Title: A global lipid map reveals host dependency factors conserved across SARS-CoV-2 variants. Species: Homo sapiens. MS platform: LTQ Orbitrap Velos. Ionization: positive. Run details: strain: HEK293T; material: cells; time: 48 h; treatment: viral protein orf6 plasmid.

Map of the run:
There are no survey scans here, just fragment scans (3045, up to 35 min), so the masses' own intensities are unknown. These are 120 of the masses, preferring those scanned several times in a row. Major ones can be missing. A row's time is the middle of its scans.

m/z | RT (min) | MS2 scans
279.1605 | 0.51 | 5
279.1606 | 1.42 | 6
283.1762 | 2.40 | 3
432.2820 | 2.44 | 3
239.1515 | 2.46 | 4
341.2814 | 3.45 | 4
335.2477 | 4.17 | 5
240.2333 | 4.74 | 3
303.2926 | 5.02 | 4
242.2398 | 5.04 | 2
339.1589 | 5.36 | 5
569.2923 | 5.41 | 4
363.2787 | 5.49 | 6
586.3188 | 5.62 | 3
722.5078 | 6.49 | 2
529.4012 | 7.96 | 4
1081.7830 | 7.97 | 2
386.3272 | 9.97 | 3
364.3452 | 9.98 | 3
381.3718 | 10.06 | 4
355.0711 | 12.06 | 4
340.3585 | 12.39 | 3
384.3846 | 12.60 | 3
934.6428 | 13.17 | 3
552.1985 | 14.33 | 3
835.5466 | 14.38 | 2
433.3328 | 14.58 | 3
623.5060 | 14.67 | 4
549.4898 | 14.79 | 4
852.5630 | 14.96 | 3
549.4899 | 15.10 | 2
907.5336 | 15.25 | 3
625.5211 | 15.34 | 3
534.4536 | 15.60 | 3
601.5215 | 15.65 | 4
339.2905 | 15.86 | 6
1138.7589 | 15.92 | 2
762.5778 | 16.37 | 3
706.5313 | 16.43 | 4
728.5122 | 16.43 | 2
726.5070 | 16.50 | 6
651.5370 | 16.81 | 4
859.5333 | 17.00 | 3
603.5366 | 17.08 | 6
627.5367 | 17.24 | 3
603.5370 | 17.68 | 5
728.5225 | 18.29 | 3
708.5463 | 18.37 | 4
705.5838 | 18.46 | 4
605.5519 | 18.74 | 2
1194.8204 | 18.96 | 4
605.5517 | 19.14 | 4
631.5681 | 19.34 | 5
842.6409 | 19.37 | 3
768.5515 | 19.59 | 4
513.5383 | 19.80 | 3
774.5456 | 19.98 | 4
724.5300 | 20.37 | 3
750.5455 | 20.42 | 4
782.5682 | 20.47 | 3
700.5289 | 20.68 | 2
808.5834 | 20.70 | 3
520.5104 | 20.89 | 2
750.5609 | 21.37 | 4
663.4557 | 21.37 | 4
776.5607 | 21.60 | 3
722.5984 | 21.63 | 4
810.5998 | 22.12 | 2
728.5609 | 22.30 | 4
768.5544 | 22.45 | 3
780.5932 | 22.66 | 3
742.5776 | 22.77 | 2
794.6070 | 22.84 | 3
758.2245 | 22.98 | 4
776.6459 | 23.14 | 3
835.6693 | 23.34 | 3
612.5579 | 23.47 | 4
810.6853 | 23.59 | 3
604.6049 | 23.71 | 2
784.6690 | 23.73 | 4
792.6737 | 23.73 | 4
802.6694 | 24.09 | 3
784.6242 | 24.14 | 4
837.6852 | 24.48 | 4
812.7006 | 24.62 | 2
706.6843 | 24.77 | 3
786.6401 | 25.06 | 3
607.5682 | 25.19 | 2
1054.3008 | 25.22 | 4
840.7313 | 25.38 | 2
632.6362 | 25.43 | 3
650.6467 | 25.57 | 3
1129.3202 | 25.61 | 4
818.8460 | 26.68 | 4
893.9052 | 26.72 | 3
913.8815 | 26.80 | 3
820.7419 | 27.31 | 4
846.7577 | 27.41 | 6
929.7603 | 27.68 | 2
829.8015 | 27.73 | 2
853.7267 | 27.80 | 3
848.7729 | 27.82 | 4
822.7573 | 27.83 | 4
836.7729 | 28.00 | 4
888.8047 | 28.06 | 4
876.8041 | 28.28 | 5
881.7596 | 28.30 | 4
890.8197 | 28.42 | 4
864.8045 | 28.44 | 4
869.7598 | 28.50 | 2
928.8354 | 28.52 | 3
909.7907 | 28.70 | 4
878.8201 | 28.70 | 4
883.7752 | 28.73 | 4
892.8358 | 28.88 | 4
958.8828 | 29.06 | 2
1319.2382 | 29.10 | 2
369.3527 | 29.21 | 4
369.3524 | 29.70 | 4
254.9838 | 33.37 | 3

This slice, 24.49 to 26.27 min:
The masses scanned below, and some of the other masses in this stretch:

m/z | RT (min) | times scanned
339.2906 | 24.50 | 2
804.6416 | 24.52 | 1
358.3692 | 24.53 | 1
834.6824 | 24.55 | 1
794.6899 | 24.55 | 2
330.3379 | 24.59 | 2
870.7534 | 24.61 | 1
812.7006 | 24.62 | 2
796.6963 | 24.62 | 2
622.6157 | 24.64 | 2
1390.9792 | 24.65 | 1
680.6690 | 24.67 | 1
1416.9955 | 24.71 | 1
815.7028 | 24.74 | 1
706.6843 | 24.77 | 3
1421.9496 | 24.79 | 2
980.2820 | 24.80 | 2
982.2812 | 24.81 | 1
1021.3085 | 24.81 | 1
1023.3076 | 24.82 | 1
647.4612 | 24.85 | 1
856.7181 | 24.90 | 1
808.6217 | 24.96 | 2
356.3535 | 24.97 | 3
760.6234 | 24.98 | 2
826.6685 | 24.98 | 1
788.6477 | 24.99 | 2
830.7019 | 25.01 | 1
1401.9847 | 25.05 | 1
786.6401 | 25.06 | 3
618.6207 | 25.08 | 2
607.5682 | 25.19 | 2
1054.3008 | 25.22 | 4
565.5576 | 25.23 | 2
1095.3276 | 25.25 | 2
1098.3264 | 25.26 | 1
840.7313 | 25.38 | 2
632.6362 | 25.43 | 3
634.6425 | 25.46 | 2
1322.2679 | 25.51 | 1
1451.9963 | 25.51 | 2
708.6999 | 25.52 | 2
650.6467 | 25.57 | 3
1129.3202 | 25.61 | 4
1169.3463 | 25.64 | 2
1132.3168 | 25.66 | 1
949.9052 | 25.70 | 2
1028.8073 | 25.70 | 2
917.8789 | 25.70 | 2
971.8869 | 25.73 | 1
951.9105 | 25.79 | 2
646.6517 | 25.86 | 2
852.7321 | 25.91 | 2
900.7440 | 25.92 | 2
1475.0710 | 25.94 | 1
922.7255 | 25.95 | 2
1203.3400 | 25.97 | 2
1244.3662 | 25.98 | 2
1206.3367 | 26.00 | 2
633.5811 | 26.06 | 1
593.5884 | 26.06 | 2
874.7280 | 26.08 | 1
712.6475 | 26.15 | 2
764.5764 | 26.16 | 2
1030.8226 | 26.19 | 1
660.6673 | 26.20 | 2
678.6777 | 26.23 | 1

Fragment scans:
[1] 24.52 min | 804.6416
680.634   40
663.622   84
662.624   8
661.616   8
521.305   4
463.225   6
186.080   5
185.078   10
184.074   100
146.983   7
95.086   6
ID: Losses from the precursor: C2H8NO4P to 663.622. By mass alone: 95.086 C7H11+.

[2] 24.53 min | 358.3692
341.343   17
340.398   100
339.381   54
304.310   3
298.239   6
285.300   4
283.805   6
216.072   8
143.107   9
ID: Losses from the precursor: NH3 to 341.343. Fragments: 341.343 C22H45O2+, 143.107 C8H15O2+. Composition C22H48NO2+; not identified further. Some main peaks are unassigned, so the spectrum may be mixed.

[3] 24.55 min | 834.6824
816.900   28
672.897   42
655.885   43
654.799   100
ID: Composition C48H93NNaO8+; not identified further. Another ion of the same compound would help confirm this.

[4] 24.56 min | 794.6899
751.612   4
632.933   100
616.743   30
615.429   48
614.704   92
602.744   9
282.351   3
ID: Composition C48H92NO7+; not identified further. A better scan would help confirm this. Some main peaks are unassigned, so the spectrum may be mixed.

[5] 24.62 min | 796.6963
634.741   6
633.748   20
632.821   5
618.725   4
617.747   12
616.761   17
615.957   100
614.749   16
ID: Ion formula probably C48H92NO7+. What was isolated is the M+2 isotope of that ion.

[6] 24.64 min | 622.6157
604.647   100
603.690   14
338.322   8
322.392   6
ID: Ion formula probably C40H80NO3+. Some main peaks are unassigned, so the spectrum may be mixed.

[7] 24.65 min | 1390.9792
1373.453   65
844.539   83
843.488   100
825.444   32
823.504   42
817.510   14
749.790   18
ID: Ion formula probably C75H142NO17P2+. A better scan would help confirm this.

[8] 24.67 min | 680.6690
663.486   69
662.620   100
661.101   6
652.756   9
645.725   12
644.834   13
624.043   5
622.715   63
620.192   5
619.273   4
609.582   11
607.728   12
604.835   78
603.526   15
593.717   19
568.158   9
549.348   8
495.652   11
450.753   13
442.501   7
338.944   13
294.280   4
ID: Likely inorganic or metal-containing ion.

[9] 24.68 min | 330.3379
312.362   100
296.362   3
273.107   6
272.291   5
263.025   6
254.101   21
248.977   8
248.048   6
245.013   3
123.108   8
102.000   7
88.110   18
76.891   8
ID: Ion formula probably C20H44NO2+. Some main peaks are unassigned, so the spectrum may be mixed.

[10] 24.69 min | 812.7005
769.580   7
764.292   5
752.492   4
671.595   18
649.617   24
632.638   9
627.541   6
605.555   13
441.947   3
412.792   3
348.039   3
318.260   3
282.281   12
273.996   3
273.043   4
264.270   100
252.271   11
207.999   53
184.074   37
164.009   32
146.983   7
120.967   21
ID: Fragments: 632.638 C42H82NO2+, 264.270 C18H34N+. Lipid: HexCer 18:1;O2/24:0 (C48H93NO8, [M+H]+).

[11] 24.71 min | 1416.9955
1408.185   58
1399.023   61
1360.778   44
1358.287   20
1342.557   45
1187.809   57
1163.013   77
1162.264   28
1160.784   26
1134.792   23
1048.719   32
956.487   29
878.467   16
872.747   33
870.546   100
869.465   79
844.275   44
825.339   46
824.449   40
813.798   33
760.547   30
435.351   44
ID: Peaks explained: 1187.809 C61H121O17P2+, 1163.013 C71H137NO8P+. Ion formula probably C77H144NO17P2+. Some main peaks are unassigned, so the spectrum may be mixed.

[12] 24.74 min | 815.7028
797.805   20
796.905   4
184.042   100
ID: Ion formula probably C47H96N2O6P+. A better scan would help confirm this.

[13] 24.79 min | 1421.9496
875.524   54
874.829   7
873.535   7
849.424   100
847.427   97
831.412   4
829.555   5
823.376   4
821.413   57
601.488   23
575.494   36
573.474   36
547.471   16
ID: Ion formula probably C77H140NaO17P2+. Another ion of the same compound would help confirm this. Some main peaks are unassigned, so the spectrum may be mixed.

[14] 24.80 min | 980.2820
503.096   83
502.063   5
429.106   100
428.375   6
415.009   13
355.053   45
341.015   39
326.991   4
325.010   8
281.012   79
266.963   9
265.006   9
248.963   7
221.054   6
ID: Likely siloxane background ion. A better scan would help confirm this.

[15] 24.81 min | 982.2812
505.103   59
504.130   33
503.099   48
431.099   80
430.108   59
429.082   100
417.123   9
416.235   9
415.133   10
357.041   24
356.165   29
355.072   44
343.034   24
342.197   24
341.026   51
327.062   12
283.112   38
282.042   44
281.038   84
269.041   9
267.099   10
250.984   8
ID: Likely siloxane background ion. A better scan would help confirm this.

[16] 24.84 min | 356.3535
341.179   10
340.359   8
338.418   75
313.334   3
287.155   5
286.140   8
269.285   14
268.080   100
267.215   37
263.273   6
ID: Composition C22H46NO2+; not identified further. Some main peaks are unassigned, so the spectrum may be mixed.

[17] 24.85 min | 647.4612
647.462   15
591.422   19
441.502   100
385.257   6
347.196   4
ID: Composition C42H64O3P+; not identified further. A better scan would help confirm this. Some main peaks are unassigned, so the spectrum may be mixed.

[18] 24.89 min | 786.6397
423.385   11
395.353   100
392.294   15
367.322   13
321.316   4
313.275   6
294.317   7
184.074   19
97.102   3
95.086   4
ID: Assigned ions: 395.353 C25H47O3+, 184.074 C5H15NO4P+. Tentatively the lipid PE O-40:2 (C45H88NO7P, [M+H]+).

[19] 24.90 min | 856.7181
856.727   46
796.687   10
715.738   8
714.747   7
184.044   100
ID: Ion formula probably C50H99NO7P+. A better scan would help confirm this.

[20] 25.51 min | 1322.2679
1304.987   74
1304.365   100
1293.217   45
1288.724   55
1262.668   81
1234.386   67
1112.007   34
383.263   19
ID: Ion formula probably C84H166N2NaO6+. Another ion of the same compound would help confirm this.

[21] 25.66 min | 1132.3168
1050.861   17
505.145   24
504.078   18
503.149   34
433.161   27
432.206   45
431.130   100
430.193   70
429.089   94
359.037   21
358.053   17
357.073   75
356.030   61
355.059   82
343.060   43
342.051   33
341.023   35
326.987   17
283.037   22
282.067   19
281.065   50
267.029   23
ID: Likely siloxane background ion. A better scan would help confirm this.

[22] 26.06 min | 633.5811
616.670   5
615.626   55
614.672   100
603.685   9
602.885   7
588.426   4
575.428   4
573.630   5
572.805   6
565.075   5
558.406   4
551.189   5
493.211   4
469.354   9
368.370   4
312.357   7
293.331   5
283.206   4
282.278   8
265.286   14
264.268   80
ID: Ion formula probably C39H78NaO4+. Another ion of the same compound would help confirm this.

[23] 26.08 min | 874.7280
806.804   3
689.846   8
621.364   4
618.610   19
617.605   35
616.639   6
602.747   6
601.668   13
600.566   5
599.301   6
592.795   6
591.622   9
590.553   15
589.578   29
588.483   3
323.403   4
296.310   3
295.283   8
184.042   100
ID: Ion formula probably C50H101NO8P+. A better scan would help confirm this.

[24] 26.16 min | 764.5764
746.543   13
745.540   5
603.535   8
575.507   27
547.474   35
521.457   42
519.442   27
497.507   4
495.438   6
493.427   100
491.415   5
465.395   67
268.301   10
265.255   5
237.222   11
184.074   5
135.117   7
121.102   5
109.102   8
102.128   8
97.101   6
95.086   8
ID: By mass alone: 135.117 C10H15+, 109.102 C8H13+, 102.128 C6H16N+, 97.101 C7H13+, 95.086 C7H11+.

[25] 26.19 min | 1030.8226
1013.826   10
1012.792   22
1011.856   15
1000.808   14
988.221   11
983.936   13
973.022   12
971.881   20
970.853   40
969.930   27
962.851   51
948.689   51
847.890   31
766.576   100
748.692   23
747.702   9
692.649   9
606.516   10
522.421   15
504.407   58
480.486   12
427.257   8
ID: Fragments: 766.576 C44H81NO7P+, 504.407 C31H54NO4+. Tentatively the lipid PC 54:6 (C62H113NO8P, [M]+).

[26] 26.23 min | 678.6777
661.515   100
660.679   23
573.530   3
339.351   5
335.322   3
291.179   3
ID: Ion formula probably C44H88NO3+. A better scan would help confirm this. Some main peaks are unassigned, so the spectrum may be mixed.

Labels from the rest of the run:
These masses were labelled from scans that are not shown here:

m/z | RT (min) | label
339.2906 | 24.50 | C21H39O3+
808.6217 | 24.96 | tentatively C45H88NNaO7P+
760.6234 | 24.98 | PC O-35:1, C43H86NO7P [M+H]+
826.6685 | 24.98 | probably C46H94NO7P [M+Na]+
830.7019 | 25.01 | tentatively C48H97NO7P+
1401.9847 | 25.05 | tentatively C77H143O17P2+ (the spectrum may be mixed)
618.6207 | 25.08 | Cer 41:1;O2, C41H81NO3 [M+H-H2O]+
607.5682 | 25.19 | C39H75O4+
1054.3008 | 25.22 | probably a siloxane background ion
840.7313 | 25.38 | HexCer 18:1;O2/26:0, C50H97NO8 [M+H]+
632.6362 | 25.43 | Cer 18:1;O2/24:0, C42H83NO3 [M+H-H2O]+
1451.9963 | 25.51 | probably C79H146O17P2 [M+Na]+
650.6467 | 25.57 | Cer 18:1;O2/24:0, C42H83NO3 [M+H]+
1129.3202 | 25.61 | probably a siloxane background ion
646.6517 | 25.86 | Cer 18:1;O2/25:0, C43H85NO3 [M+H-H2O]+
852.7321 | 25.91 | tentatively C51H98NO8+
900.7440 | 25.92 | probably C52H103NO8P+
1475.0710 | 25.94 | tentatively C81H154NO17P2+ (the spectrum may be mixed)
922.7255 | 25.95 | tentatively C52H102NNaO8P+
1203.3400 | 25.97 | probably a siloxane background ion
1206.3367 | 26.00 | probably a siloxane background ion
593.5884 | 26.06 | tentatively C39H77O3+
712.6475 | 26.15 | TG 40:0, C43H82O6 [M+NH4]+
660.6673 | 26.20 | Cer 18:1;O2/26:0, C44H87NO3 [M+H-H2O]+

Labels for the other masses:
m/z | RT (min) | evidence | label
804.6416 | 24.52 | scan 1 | unlabelled
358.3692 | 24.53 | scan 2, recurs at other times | probably C22H48NO2+ (the spectrum may be mixed) (perhaps background, or a peak's tail)
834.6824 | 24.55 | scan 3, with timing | probably [M+Na]+ of the molecule that gives 812.7006 (HexCer 18:1;O2/24:0)
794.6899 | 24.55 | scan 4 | probably C48H92NO7+ (the spectrum may be mixed)
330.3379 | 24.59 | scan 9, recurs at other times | tentatively C20H44NO2+ (the spectrum may be mixed) (perhaps background, or a peak's tail)
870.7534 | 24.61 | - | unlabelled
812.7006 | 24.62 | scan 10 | HexCer 18:1;O2/24:0, C48H93NO8 [M+H]+
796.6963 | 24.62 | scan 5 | perhaps an isotope peak of C48H92NO7+
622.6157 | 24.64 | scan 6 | tentatively C40H80NO3+ (the spectrum may be mixed)
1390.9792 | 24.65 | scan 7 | tentatively C75H142NO17P2+
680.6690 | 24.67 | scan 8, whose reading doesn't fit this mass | unlabelled
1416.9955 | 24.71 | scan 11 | tentatively C77H144NO17P2+ (the spectrum may be mixed)
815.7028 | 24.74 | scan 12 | tentatively C47H96N2O6P+
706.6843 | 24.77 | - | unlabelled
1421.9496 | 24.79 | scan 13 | tentatively C77H140NaO17P2+ (the spectrum may be mixed)
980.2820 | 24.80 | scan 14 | probably a siloxane background ion
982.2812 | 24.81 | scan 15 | probably a siloxane background ion
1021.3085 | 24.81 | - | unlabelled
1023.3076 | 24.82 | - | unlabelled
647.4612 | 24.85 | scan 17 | probably C42H64O3P+ (the spectrum may be mixed)
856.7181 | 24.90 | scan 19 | tentatively C50H99NO7P+
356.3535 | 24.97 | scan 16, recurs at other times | probably C22H46NO2+ (the spectrum may be mixed) (perhaps background, or a peak's tail)
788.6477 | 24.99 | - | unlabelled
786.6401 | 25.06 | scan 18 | tentatively PE O-40:2, C45H88NO7P [M+H]+
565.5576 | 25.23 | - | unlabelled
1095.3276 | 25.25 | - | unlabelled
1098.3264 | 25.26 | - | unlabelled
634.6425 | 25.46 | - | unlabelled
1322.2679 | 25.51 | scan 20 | tentatively C84H166N2NaO6+
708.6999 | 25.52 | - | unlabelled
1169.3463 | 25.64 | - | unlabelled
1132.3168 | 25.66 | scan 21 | probably a siloxane background ion
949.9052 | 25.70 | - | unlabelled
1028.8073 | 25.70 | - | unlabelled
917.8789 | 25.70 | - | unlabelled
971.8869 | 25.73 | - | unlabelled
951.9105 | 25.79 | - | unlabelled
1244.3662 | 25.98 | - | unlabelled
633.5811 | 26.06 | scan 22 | tentatively C39H78NaO4+
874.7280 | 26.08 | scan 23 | tentatively C50H101NO8P+
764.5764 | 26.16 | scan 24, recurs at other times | unlabelled (perhaps background, or a peak's tail)
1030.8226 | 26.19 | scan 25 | tentatively PC 54:6, C62H113NO8P [M]+
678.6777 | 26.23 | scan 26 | tentatively C44H88NO3+ (the spectrum may be mixed)

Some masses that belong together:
- At 24.62 min, 2 masses probably come from one molecule, HexCer 18:1;O2/24:0 (C48H93NO8): 812.7006 [M+H]+ and 834.6824 [M+Na]+.